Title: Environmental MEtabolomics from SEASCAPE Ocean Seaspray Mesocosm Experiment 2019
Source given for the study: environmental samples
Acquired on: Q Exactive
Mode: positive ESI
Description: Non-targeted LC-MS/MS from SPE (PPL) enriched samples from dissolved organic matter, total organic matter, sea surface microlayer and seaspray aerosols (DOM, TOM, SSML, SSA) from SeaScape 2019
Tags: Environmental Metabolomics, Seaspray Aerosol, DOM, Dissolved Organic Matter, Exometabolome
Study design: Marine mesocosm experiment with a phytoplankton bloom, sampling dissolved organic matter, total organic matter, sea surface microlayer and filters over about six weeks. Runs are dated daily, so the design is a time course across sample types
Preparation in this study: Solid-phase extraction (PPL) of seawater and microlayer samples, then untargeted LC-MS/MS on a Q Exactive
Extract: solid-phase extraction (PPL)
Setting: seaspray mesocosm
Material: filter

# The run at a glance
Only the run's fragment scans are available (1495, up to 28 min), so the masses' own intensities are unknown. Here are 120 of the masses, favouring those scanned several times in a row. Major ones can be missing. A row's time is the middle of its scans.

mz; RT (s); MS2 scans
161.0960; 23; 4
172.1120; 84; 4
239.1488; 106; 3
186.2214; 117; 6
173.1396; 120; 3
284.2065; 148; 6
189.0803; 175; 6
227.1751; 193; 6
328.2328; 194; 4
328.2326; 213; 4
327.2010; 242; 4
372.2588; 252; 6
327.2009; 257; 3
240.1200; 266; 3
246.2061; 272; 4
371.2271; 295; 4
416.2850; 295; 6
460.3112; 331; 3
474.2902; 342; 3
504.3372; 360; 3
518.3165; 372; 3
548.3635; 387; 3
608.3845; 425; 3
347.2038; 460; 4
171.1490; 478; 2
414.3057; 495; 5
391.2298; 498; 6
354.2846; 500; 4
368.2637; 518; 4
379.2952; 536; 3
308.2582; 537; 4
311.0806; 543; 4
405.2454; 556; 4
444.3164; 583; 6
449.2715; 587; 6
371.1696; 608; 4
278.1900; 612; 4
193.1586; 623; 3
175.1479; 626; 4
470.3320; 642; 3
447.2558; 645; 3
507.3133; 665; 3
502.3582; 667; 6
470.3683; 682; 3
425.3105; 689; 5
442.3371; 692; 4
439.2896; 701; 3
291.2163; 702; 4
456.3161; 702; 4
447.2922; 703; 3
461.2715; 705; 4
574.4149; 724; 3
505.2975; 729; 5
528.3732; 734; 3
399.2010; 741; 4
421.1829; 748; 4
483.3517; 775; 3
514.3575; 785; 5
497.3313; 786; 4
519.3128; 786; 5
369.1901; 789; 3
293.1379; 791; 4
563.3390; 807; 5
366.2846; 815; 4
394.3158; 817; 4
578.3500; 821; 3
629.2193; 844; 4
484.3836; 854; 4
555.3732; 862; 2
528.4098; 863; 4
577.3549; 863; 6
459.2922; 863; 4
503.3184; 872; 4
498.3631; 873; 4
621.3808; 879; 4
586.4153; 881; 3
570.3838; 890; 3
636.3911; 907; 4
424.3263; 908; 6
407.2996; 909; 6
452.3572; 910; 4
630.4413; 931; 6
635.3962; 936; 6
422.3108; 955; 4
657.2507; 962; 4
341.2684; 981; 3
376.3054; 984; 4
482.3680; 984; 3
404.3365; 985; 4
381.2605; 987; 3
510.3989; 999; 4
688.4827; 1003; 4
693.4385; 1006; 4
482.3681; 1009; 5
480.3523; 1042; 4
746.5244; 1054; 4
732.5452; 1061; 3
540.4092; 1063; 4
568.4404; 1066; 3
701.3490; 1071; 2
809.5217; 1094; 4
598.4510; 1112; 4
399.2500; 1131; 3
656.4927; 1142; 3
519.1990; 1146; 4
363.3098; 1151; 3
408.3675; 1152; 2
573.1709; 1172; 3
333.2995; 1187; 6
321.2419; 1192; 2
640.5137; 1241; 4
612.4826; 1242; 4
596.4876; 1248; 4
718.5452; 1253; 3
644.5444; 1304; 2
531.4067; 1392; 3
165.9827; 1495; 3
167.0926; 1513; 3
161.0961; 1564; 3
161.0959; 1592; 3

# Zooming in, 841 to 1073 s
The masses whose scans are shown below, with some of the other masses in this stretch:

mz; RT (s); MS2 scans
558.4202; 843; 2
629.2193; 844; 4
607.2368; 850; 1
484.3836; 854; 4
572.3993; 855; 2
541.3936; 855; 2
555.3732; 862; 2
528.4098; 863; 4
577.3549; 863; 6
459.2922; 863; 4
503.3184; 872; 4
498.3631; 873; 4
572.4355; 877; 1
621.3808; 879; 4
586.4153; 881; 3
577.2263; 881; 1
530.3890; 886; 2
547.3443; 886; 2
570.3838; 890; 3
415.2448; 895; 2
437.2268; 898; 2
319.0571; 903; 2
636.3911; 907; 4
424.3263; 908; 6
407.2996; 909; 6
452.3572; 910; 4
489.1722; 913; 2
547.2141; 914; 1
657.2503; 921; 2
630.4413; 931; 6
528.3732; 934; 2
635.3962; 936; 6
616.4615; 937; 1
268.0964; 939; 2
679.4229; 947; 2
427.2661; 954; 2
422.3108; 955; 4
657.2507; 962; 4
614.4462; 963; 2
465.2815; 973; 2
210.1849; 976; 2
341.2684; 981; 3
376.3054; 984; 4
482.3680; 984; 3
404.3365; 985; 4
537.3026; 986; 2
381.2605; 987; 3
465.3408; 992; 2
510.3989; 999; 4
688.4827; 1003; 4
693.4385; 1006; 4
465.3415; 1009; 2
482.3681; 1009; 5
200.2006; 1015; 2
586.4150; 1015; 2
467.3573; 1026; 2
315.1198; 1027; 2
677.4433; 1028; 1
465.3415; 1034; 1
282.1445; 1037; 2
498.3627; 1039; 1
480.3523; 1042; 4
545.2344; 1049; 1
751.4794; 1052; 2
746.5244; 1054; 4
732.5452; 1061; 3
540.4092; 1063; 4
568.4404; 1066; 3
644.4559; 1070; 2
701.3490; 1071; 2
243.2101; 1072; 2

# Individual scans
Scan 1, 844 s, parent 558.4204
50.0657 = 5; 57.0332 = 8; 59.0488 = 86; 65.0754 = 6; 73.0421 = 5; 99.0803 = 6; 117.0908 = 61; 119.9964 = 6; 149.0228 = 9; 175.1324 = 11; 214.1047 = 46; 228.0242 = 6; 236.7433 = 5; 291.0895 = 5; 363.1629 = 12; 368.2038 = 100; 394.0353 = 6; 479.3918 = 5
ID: Ion formula C27H60NO10+; adduct and structure open. This scan alone may not settle the call. Some main peaks are unassigned, so the spectrum may be mixed.

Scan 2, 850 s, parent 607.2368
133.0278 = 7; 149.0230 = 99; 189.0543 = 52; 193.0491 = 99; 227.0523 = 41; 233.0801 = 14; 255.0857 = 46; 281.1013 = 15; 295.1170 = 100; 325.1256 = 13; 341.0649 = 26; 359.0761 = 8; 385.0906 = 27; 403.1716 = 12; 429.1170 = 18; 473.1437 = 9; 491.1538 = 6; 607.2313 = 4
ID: Ion formula probably C28H40NaO13+. This scan alone may not settle the call. (p = 0.67).
Annotated peaks: 607.2313: C28H40NaO13+ precursor; 403.1716: C20H28NaO7+; 325.1256: C14H22NaO7+; 295.1170: C15H19O6+; 281.1013: C14H17O6+; 255.0857: C12H15O6+; 233.0801: C13H13O4+; 227.0523: C8H12NaO6+; 193.0491: C10H9O4+; 189.0543: C11H9O3+; 149.0230: C8H5O3+; 133.0278: C8H5O2+

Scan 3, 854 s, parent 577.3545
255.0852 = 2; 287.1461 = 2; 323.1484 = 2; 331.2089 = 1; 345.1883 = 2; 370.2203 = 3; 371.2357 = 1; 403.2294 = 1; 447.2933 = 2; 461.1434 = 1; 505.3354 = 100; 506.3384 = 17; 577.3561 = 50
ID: Likely formula C27H54O11 ([M+Na]+, ion C27H54NaO11+). This scan alone may not settle the call. (p = 0.89).
Candidates for C27H54O11 [M+Na]+, with the chance of each: CC(O)COC(C)COC(C)COC(C)COC(C)COC(C)COC(C)COC(C)COCCC(=O)O 0.20; CC(CO)OCC(C)OCC(C)OCC(C)OCC(C)OCC(C)OCC(C)OCC(C)OCCC(=O)O (in silico) 0.04; not listed 0.76

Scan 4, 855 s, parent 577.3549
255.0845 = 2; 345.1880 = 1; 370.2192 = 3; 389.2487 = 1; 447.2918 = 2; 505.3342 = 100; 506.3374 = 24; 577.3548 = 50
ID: Likely formula C27H54O11 ([M+Na]+, ion C27H54NaO11+). This scan alone may not settle the call. (p = 0.88).
Candidates for C27H54O11 [M+Na]+, with the chance of each: CC(O)COC(C)COC(C)COC(C)COC(C)COC(C)COC(C)COC(C)COCCC(=O)O 0.20; CC(CO)OCC(C)OCC(C)OCC(C)OCC(C)OCC(C)OCC(C)OCC(C)OCCC(=O)O (in silico) 0.04; not listed 0.76

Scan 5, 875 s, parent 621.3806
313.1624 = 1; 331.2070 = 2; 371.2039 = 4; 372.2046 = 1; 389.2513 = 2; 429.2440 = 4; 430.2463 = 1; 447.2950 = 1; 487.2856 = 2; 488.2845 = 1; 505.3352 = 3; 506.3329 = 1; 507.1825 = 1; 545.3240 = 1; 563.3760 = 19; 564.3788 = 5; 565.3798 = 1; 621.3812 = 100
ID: Ion formula probably C29H58NaO12+. (p = 0.69).
Candidates for C29H58O12 [M+Na]+, with the chance of each: CC(O)COC(C)COC(C)COC(C)COC(C)COC(C)COC(C)COC(C)COC(C)COCC(=O)O (in silico) 0.09; CC(CO)OCC(C)OCC(C)OCC(C)OCC(C)OCC(C)OCC(C)OCC(C)OCC(C)OCC(=O)O (in silico) 0.05; not listed 0.86
Annotated peaks: 621.3812: C29H58NaO12+ precursor; 487.2856: C23H44NaO9+; 447.2950: C23H43O8+; 429.2440: C20H38NaO8+; 371.2039: C17H32NaO7+; 331.2070: C15H32NaO6+; 313.1624: C14H26NaO6+

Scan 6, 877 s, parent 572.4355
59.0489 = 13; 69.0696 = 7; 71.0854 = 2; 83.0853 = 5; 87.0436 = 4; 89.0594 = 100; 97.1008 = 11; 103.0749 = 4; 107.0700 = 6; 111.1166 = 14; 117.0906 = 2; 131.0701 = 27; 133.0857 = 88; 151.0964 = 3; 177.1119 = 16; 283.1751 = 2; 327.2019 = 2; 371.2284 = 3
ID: Likely formula C28H58O10 ([M+NH4]+, ion C28H62NO10+). (p = 0.98).
Candidates for C28H58O10 [M+NH4]+, with the chance of each: CCCCCCCCCCC(O)COCCOCCOCCOCCOCCOCCOCCOCCO 0.19; OCCCCCCCCCCCCOCCOCCOCCOCCOCCOCCOCCOCCO (in silico) 0.11; not listed 0.70
Annotated peaks: 177.1119: C8H17O4+; 133.0857: C6H13O3+; 131.0701: C6H11O3+; 111.1166: C8H15+; 107.0700: C4H11O3+; 103.0749: C5H11O2+; 97.1008: C7H13+; 89.0594: C4H9O2+; 83.0853: C6H11+; 69.0696: C5H9+; 59.0489: C3H7O+

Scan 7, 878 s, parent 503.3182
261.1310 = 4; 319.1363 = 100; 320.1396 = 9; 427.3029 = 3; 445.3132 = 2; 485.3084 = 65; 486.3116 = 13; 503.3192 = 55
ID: Likely formula C24H48O9 ([M+Na]+, ion C24H48NaO9+). (p = 0.83).
Annotated peaks: 503.3192: C24H48NaO9+ precursor; 485.3084: C24H46NaO8+ (H2O lost); 319.1363: C12H24NaO8+

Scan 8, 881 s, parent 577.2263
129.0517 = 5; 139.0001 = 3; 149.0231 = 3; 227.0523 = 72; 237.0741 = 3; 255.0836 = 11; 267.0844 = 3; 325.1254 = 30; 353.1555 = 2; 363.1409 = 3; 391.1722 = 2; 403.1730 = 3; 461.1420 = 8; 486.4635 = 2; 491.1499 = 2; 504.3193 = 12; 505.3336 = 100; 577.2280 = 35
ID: Likely formula C27H38O12 ([M+Na]+, ion C27H38NaO12+). This scan alone may not settle the call. (p = 0.82).
Annotated peaks: 577.2280: C27H38NaO12+ precursor; 461.1420: C21H26NaO10+; 325.1254: C14H22NaO7+; 255.0836: C10H16NaO6+; 227.0523: C8H12NaO6+; 129.0517: C4H10NaO3+

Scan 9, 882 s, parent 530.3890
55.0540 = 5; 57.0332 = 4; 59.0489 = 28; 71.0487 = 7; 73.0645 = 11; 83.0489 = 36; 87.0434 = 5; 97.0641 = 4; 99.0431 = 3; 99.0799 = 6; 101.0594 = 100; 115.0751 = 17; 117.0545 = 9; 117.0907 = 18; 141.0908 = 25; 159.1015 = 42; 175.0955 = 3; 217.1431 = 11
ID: Likely formula C25H52O10 ([M+NH4]+, ion C25H56NO10+). (p = 0.83).
Annotated peaks: 217.1431: C11H21O4+; 159.1015: C8H15O3+; 141.0908: C8H13O2+; 117.0907: C6H13O2+; 117.0545: C5H9O3+; 115.0751: C6H11O2+; 101.0594: C5H9O2+; 99.0799: C6H11O+; 87.0434: C4H7O2+; 83.0489: C5H7O+; 73.0645: C4H9O+; 71.0487: C4H7O+; 59.0489: C3H7O+; 55.0540: C4H7+

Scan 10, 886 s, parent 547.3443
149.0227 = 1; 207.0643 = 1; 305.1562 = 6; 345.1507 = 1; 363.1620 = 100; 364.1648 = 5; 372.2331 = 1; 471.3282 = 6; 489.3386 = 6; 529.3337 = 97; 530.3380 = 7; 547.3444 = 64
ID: Likely formula C26H52O10 ([M+Na]+, ion C26H52NaO10+). This ion alone may not settle the call. (p = 0.90).
Annotated peaks: 547.3444: C26H52NaO10+ precursor; 529.3337: C26H50NaO9+ (H2O lost); 489.3386: C24H50NaO8+ (C2H2O2 lost); 471.3282: C24H48NaO7+ (C2H4O3 lost); 363.1620: C14H28NaO9+; 305.1562: C12H26NaO7+

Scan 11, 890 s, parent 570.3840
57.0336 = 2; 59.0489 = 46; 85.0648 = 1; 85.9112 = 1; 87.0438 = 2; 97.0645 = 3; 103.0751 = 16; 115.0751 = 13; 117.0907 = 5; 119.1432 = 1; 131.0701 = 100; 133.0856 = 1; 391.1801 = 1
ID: Ion formula probably C27H56NO11+. (p = 0.76).
Annotated peaks: 131.0701: C6H11O3+; 117.0907: C6H13O2+; 115.0751: C6H11O2+; 103.0751: C5H11O2+; 59.0489: C3H7O+

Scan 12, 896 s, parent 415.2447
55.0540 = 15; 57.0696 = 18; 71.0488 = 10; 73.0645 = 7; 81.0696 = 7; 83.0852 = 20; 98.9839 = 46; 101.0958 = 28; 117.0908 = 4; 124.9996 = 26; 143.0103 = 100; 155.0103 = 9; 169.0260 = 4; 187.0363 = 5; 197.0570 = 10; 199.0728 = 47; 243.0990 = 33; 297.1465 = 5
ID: Likely formula C18H39O8P ([M+H]+, ion C18H40O8P+). (p = 0.99). Class: Organic phosphoric acids and derivatives.
Annotated peaks: 297.1465: C12H26O6P+; 243.0990: C8H20O6P+; 199.0728: C6H16O5P+; 197.0570: C6H14O5P+; 187.0363: C4H12O6P+; 169.0260: C4H10O5P+; 155.0103: C3H8O5P+; 143.0103: C2H8O5P+; 124.9996: C2H6O4P+; 101.0958: C6H13O+; 98.9839: H4O4P+; 83.0852: C6H11+; 81.0696: C6H9+; 73.0645: C4H9O+; 71.0488: C4H7O+; 57.0696: C4H9+; 55.0540: C4H7+

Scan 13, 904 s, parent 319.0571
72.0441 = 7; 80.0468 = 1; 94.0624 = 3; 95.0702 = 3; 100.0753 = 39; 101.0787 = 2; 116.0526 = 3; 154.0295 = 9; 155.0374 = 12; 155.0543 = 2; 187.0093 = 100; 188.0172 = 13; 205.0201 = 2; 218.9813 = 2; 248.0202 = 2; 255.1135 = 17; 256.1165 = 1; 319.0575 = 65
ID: Likely formula C10H20N2O2S3 ([M+Na]+, ion C10H20N2NaO2S3+). (p = 0.80).
Candidates for C10H20N2O2S3 [M+Na]+, with the chance of each: CCN(CC)C(=O)SSSC(=O)N(CC)CC (in silico) 0.20; not listed 0.80
Annotated peaks: 319.0575: C10H20N2NaO2S3+ precursor; 255.1135: C10H20N2NaO2S+ (S2 lost); 188.0172: C5H11NNaOS2+; 154.0295: C5H9NNaOS+; 100.0753: C5H10NO+; 72.0441: C3H6NO+

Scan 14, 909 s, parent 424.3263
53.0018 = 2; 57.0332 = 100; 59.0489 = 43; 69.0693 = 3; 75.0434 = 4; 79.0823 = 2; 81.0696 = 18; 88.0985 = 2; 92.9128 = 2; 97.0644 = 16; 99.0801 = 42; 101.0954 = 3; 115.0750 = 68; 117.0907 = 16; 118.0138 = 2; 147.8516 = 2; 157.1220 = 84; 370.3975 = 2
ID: [M+NH4]+ of C21H42O7; best candidate, uncertain: C=CCOCC(C)OCC(C)OCC(C)OCC(C)OCC(C)OCC(C)O. (p = 0.62). Class: Organooxygen compounds.
Candidates for C21H42O7 [M+NH4]+, with the chance of each: C=CCOCC(C)OCC(C)OCC(C)OCC(C)OCC(C)OCC(C)O 0.62; C=CCOC(C)COC(C)COC(C)COC(C)COC(C)COC(C)CO (in silico) 0.03; not listed 0.35
Annotated peaks: 157.1220: C9H17O2+; 117.0907: C6H13O2+; 115.0750: C6H11O2+; 99.0801: C6H11O+; 97.0644: C6H9O+; 81.0696: C6H9+; 59.0489: C3H7O+; 57.0332: C3H5O+

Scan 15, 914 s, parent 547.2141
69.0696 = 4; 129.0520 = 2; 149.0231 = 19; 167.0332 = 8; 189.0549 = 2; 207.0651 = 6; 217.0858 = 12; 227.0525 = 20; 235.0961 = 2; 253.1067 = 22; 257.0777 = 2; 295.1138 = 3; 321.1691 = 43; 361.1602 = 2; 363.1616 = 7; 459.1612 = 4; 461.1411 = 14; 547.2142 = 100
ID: Likely formula C26H36O11 ([M+Na]+, ion C26H36NaO11+). (p = 0.81).
Annotated peaks: 547.2142: C26H36NaO11+ precursor; 461.1411: C21H26NaO10+ (C5H10O lost); 459.1612: C22H28NaO9+ (C4H8O2 lost); 363.1616: C14H28NaO9+; 361.1602: C18H26NaO6+; 321.1691: C18H25O5+; 295.1138: C13H20NaO6+; 257.0777: C13H14NaO4+; 253.1067: C13H17O5+; 235.0961: C13H15O4+; 227.0525: C8H12NaO6+; 217.0858: C13H13O3+; 207.0651: C11H11O4+; 189.0549: C11H9O3+; 167.0332: C8H7O4+; 149.0231: C8H5O3+; 129.0520: C4H10NaO3+; 69.0696: C5H9+

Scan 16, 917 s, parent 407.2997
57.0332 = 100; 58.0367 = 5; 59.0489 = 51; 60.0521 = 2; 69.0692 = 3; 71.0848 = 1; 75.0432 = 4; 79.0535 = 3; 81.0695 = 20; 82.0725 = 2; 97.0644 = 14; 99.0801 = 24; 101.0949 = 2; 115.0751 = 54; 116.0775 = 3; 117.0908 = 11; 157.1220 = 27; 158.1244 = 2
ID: Comes out with scan 14, and together they fit one molecule, C21H42O7, as [M+NH4]+ there and [M+H]+ here. [M+H]+ of C21H42O7; best candidate, uncertain: C=CCOCC(C)OCC(C)OCC(C)OCC(C)OCC(C)OCC(C)O. (p = 0.55). Class: Organooxygen compounds.
Candidates for C21H42O7 [M+H]+, with the chance of each: C=CCOCC(C)OCC(C)OCC(C)OCC(C)OCC(C)OCC(C)O 0.55; not listed 0.45
Annotated peaks: 157.1220: C9H17O2+; 117.0908: C6H13O2+; 115.0751: C6H11O2+; 99.0801: C6H11O+; 97.0644: C6H9O+; 81.0695: C6H9+; 59.0489: C3H7O+; 57.0332: C3H5O+

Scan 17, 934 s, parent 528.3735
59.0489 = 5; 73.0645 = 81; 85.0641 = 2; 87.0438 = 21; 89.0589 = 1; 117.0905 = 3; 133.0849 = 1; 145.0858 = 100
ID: Likely formula C25H50O10 ([M+NH4]+, ion C25H54NO10+). (p = 0.84).
Annotated peaks: 145.0858: C7H13O3+; 87.0438: C4H7O2+; 73.0645: C4H9O+; 59.0489: C3H7O+

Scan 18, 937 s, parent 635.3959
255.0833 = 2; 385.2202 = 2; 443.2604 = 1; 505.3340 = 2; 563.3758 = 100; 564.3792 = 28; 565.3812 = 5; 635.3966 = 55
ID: Likely formula C30H60O12 ([M+Na]+, ion C30H60NaO12+). This scan alone may not settle the call. (p = 0.74)

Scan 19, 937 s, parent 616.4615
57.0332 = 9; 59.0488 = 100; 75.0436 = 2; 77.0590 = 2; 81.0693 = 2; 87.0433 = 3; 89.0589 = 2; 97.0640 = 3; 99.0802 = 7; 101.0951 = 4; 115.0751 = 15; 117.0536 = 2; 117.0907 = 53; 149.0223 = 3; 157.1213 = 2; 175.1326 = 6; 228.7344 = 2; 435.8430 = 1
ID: [M+NH4]+ of C30H62O11, probably PPG (10), CC(O)COC(C)COC(C)COC(C)COC(C)COC(C)COC(C)COC(C)COC(C)COC(C)CO. (p = 0.80). Class: Organooxygen compounds.
Candidates for C30H62O11 [M+NH4]+, with the chance of each: PPG (10), CC(O)COC(C)COC(C)COC(C)COC(C)COC(C)COC(C)COC(C)COC(C)COC(C)CO 0.80; CC(O)COC(C)COC(C)COC(C)COC(C)COCC(C)OCC(C)OCC(C)OCC(C)OCC(C)O 0.06; not listed 0.14
Annotated peaks: 175.1326: C9H19O3+; 117.0907: C6H13O2+; 115.0751: C6H11O2+; 101.0951: C6H13O+; 99.0802: C6H11O+; 59.0488: C3H7O+; 57.0332: C3H5O+

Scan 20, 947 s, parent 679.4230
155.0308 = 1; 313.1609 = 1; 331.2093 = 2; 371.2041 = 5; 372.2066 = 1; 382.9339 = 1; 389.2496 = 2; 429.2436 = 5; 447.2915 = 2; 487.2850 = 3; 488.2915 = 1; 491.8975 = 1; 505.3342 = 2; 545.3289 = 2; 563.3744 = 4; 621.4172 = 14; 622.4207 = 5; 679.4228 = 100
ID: Ion formula probably C32H64NaO13+. (p = 0.69).
Candidates for C32H64O13 [M+Na]+, with the chance of each: CC(O)COC(C)COC(C)COC(C)COC(C)COC(C)COC(C)COC(C)COC(C)COC(C)COCC(=O)O (in silico) 0.14; not listed 0.86
Annotated peaks: 679.4228: C32H64NaO13+ precursor; 563.3744: C27H56NaO10+; 545.3289: C26H50NaO10+; 487.2850: C23H44NaO9+; 447.2915: C21H44NaO8+; 429.2436: C20H38NaO8+; 389.2496: C18H38NaO7+; 331.2093: C15H32NaO6+; 313.1609: C14H26NaO6+; 155.0308: C5H8NaO4+

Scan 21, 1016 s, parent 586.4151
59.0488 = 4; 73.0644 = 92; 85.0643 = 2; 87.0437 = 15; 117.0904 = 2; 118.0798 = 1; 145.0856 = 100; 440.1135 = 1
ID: Likely formula C28H56O11 ([M+NH4]+, ion C28H60NO11+). (p = 0.77).
Annotated peaks: 145.0856: C7H13O3+; 87.0437: C4H7O2+; 73.0644: C4H9O+; 59.0488: C3H7O+

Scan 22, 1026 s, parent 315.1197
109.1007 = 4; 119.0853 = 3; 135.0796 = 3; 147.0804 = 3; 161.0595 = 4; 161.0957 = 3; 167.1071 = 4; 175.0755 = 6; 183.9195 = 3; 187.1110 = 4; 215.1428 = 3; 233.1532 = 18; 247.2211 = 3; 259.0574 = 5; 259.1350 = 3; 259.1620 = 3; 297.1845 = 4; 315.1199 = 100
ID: Ion formula probably C16H20NaO5+. This scan alone may not settle the call.

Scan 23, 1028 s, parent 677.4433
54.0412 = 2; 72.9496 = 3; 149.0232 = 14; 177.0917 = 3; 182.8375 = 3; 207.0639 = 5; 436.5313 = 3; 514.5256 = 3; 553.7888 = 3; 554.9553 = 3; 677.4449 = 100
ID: Ion formula C33H66NaO12+; adduct and structure open. This ion alone may not settle the call.

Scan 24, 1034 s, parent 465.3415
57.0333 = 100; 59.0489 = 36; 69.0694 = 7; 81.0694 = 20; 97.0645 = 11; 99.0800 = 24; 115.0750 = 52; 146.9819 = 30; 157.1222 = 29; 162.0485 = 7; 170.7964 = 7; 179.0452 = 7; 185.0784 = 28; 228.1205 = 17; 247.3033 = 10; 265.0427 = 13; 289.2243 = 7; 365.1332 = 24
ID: Likely formula C24H48O8 ([M+H]+, ion C24H49O8+). (p = 0.74). Class: Organooxygen compounds.
Candidates, with the chance of each: C=CCOCC(C)OCC(C)OCC(C)OCC(C)OCC(C)OCC(C)OCC(C)O as [M+H]+ (in silico) 0.09; PPG (8), CC(O)COC(C)COC(C)COC(C)COC(C)COC(C)COC(C)COC(C)CO as [M+H-H2O]+ 0.06; not listed 0.85
Annotated peaks: 157.1222: C9H17O2+; 115.0750: C6H11O2+; 99.0800: C6H11O+; 97.0645: C6H9O+; 81.0694: C6H9+; 69.0694: C5H9+; 59.0489: C3H7O+; 57.0333: C3H5O+

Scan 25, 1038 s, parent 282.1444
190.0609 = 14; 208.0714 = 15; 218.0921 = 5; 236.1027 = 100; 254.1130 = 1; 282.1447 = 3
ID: [M+H]+ of C13H19N3O4; best candidate, uncertain: CCOC(=O)C(=CNc1cc(C)nn1C)C(=O)OCC. (p = 0.52).
Candidates for C13H19N3O4 [M+H]+, with the chance of each: CCOC(=O)C(=CNc1cc(C)nn1C)C(=O)OCC 0.52; CCOC(=O)C(=CNc1ccnn1CC)C(=O)OCC 0.06; CCOC(=O)Nc1cc(NC(=O)OCC)c(C)nc1C 0.05; not listed 0.37
Annotated peaks: 282.1447: C13H20N3O4+ precursor; 236.1027: C11H14N3O3+ (C2H6O lost); 218.0921: C11H12N3O2+; 208.0714: C9H10N3O3+ (C4H10O lost)

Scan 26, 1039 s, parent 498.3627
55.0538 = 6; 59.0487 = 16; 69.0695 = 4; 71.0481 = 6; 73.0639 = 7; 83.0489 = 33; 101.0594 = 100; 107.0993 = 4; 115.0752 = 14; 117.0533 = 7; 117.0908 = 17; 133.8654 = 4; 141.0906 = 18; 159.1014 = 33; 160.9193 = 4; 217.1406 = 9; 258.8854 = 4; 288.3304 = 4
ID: Ion formula probably C24H52NO9+. This ion alone may not settle the call. (p = 0.86).
Annotated peaks: 159.1014: C8H15O3+; 141.0906: C8H13O2+; 117.0908: C6H13O2+; 115.0752: C6H11O2+; 101.0594: C5H9O2+; 83.0489: C5H7O+; 73.0639: C4H9O+; 71.0481: C4H7O+; 69.0695: C5H9+; 59.0487: C3H7O+; 55.0538: C4H7+

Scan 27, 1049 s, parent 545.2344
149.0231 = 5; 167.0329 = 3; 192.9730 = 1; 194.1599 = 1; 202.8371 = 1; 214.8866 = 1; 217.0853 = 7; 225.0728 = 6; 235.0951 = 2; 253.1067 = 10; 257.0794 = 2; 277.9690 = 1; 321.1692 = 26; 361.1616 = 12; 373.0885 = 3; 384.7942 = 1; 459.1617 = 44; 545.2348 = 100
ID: Likely formula C27H38O10 ([M+Na]+, ion C27H38NaO10+). (p = 0.86).
Annotated peaks: 545.2348: C27H38NaO10+ precursor; 459.1617: C22H28NaO9+ (C5H10O lost); 373.0885: C17H18NaO8+; 361.1616: C18H26NaO6+; 321.1692: C18H25O5+; 253.1067: C13H17O5+; 235.0951: C13H15O4+; 225.0728: C9H14NaO5+; 217.0853: C13H13O3+; 167.0329: C8H7O4+; 149.0231: C8H5O3+

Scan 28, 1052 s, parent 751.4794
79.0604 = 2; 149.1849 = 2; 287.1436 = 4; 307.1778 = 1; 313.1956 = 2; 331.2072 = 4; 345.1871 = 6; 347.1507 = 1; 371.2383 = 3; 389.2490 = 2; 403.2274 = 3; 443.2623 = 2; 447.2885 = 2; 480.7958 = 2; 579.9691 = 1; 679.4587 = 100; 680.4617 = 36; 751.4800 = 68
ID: Likely formula C36H72O14 ([M+Na]+, ion C36H72NaO14+). (p = 0.88). Class: Organooxygen compounds. This ion alone may not settle the call.
Annotated peaks: 751.4800: C36H72NaO14+ precursor; 345.1871: C15H30NaO7+

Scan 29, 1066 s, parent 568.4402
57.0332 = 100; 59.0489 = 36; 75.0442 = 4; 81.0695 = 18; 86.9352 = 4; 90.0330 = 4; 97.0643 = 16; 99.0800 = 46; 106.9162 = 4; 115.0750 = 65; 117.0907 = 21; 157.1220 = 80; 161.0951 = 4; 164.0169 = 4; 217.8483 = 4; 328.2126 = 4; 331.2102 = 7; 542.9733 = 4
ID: Likely formula C29H58O9 ([M+NH4]+, ion C29H62NO9+). (p = 0.86).
Annotated peaks: 161.0951: C11H13O+; 157.1220: C9H17O2+; 117.0907: C6H13O2+; 115.0750: C6H11O2+; 99.0800: C6H11O+; 97.0643: C6H9O+; 81.0695: C6H9+; 75.0442: C3H7O2+; 59.0489: C3H7O+; 57.0332: C3H5O+

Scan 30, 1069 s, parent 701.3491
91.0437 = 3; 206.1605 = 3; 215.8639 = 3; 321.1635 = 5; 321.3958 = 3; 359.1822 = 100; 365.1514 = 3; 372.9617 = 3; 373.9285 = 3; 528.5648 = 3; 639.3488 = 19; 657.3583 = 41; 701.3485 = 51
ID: Likely formula C36H54O12 ([M+Na]+, ion C36H54NaO12+). (p = 0.76).
Annotated peaks: 701.3485: C36H54NaO12+ precursor; 657.3583: C35H54NaO10+ (CO2 lost); 639.3488: C35H52NaO9+ (CH2O3 lost); 359.1822: C19H28NaO5+; 321.1635: C25H21+

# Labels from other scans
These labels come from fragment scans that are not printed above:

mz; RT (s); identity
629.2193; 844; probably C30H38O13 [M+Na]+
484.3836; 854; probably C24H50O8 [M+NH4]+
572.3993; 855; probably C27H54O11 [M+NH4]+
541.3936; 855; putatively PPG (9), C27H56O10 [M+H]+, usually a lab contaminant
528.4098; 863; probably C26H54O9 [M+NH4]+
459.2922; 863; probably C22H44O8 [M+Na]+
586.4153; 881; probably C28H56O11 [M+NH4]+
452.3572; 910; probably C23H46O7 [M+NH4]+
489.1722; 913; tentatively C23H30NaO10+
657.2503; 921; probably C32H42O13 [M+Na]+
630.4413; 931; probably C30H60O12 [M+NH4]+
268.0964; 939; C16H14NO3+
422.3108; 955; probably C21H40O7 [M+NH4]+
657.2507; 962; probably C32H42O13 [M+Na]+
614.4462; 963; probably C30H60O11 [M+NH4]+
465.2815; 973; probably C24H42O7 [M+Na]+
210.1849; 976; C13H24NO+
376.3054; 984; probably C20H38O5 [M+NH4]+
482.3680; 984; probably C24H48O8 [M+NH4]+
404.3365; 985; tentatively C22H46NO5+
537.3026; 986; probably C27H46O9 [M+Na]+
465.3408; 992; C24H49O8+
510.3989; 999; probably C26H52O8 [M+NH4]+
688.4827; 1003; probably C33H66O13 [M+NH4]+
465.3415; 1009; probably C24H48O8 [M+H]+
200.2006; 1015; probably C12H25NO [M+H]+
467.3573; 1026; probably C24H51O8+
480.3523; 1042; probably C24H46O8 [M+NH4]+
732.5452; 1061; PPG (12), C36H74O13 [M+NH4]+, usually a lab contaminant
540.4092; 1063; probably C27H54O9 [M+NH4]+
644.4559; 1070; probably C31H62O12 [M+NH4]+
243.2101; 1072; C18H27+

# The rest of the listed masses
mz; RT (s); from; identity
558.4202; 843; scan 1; probably C27H60NO10+ (the spectrum may be mixed)
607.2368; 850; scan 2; tentatively C28H40NaO13+
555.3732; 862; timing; probably [M+H]+ of the molecule that gives 577.3549 (C27H54O11)
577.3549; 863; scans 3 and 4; probably C27H54O11 [M+Na]+
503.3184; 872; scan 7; probably C24H48O9 [M+Na]+
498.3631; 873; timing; probably [M+NH4]+ of the molecule that gives 503.3184 (C24H48O9)
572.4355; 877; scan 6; probably C28H58O10 [M+NH4]+
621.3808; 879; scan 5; tentatively C29H58NaO12+
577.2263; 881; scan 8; probably C27H38O12 [M+Na]+
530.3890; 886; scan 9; probably C25H52O10 [M+NH4]+
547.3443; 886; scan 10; probably C26H52O10 [M+Na]+
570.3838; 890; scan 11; tentatively C27H56NO11+
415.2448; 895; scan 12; probably C18H39O8P [M+H]+
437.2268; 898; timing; probably [M+Na]+ of the molecule that gives 415.2448 (C18H39O8P)
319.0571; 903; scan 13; probably C10H20N2O2S3 [M+Na]+
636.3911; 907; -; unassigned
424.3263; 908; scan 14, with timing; probably [M+NH4]+ of the molecule that gives 407.2996 (tentatively C=CCOCC(C)OCC(C)OCC(C)OCC(C)OCC(C)OCC(C)O), usually a lab contaminant
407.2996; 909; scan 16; tentatively C=CCOCC(C)OCC(C)OCC(C)OCC(C)OCC(C)OCC(C)O, C21H42O7 [M+H]+, usually a lab contaminant
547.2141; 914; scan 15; probably C26H36O11 [M+Na]+
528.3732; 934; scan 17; probably C25H50O10 [M+NH4]+
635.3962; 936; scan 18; probably C30H60O12 [M+Na]+
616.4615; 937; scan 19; likely PPG (10), C30H62O11 [M+NH4]+, usually a lab contaminant
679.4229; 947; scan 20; tentatively C32H64NaO13+
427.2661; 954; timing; probably [M+Na]+ of the molecule that gives 422.3108 (C21H40O7)
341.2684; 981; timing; probably [M+H-H2O]+ of the molecule that gives 376.3054 (C20H38O5)
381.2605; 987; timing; probably [M+Na]+ of the molecule that gives 376.3054 (C20H38O5)
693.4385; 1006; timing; probably [M+Na]+ of the molecule that gives 688.4827 (C33H66O13)
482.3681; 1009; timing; probably [M+NH4]+ of the molecule that gives 465.3415 (C24H48O8)
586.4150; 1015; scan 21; probably C28H56O11 [M+NH4]+
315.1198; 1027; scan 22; tentatively C16H20NaO5+
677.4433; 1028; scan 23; probably C33H66NaO12+
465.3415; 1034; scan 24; probably C24H48O8 [M+H]+
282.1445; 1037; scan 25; tentatively CCOC(=O)C(=CNc1cc(C)nn1C)C(=O)OCC, C13H19N3O4 [M+H]+
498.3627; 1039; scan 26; tentatively C24H52NO9+
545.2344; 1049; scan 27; probably C27H38O10 [M+Na]+
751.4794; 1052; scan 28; probably C36H72O14 [M+Na]+
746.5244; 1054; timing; probably [M+NH4]+ of the molecule that gives 751.4794 (C36H72O14)
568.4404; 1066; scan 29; probably C29H58O9 [M+NH4]+
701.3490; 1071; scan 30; probably C36H54O12 [M+Na]+

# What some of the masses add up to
- At 863 s, 2 masses probably come from one molecule, C27H54O11: 577.3549 [M+Na]+ and 555.3732 [M+H]+.
- At 872 s, 2 masses probably come from one molecule, C24H48O9: 503.3184 [M+Na]+ and 498.3631 [M+NH4]+.
- At 895 s, 2 masses probably come from one molecule, C18H39O8P: 415.2448 [M+H]+ and 437.2268 [M+Na]+.
- At 909 s, 2 masses probably come from one molecule, tentatively C=CCOCC(C)OCC(C)OCC(C)OCC(C)OCC(C)OCC(C)O (C21H42O7), usually a lab contaminant: 407.2996 [M+H]+ and 424.3263 [M+NH4]+.
- At 955 s, 2 masses probably come from one molecule, C21H40O7: 422.3108 [M+NH4]+ and 427.2661 [M+Na]+.
- At 984 s, 3 masses probably come from one molecule, C20H38O5: 376.3054 [M+NH4]+, 381.2605 [M+Na]+ and 341.2684 [M+H-H2O]+.
- At 1003 s, 2 masses probably come from one molecule, C33H66O13: 688.4827 [M+NH4]+ and 693.4385 [M+Na]+.
- At 1009 s, 2 masses probably come from one molecule, C24H48O8: 465.3415 [M+H]+ and 482.3681 [M+NH4]+.
- At 1052 s, 2 masses probably come from one molecule, C36H72O14: 751.4794 [M+Na]+ and 746.5244 [M+NH4]+.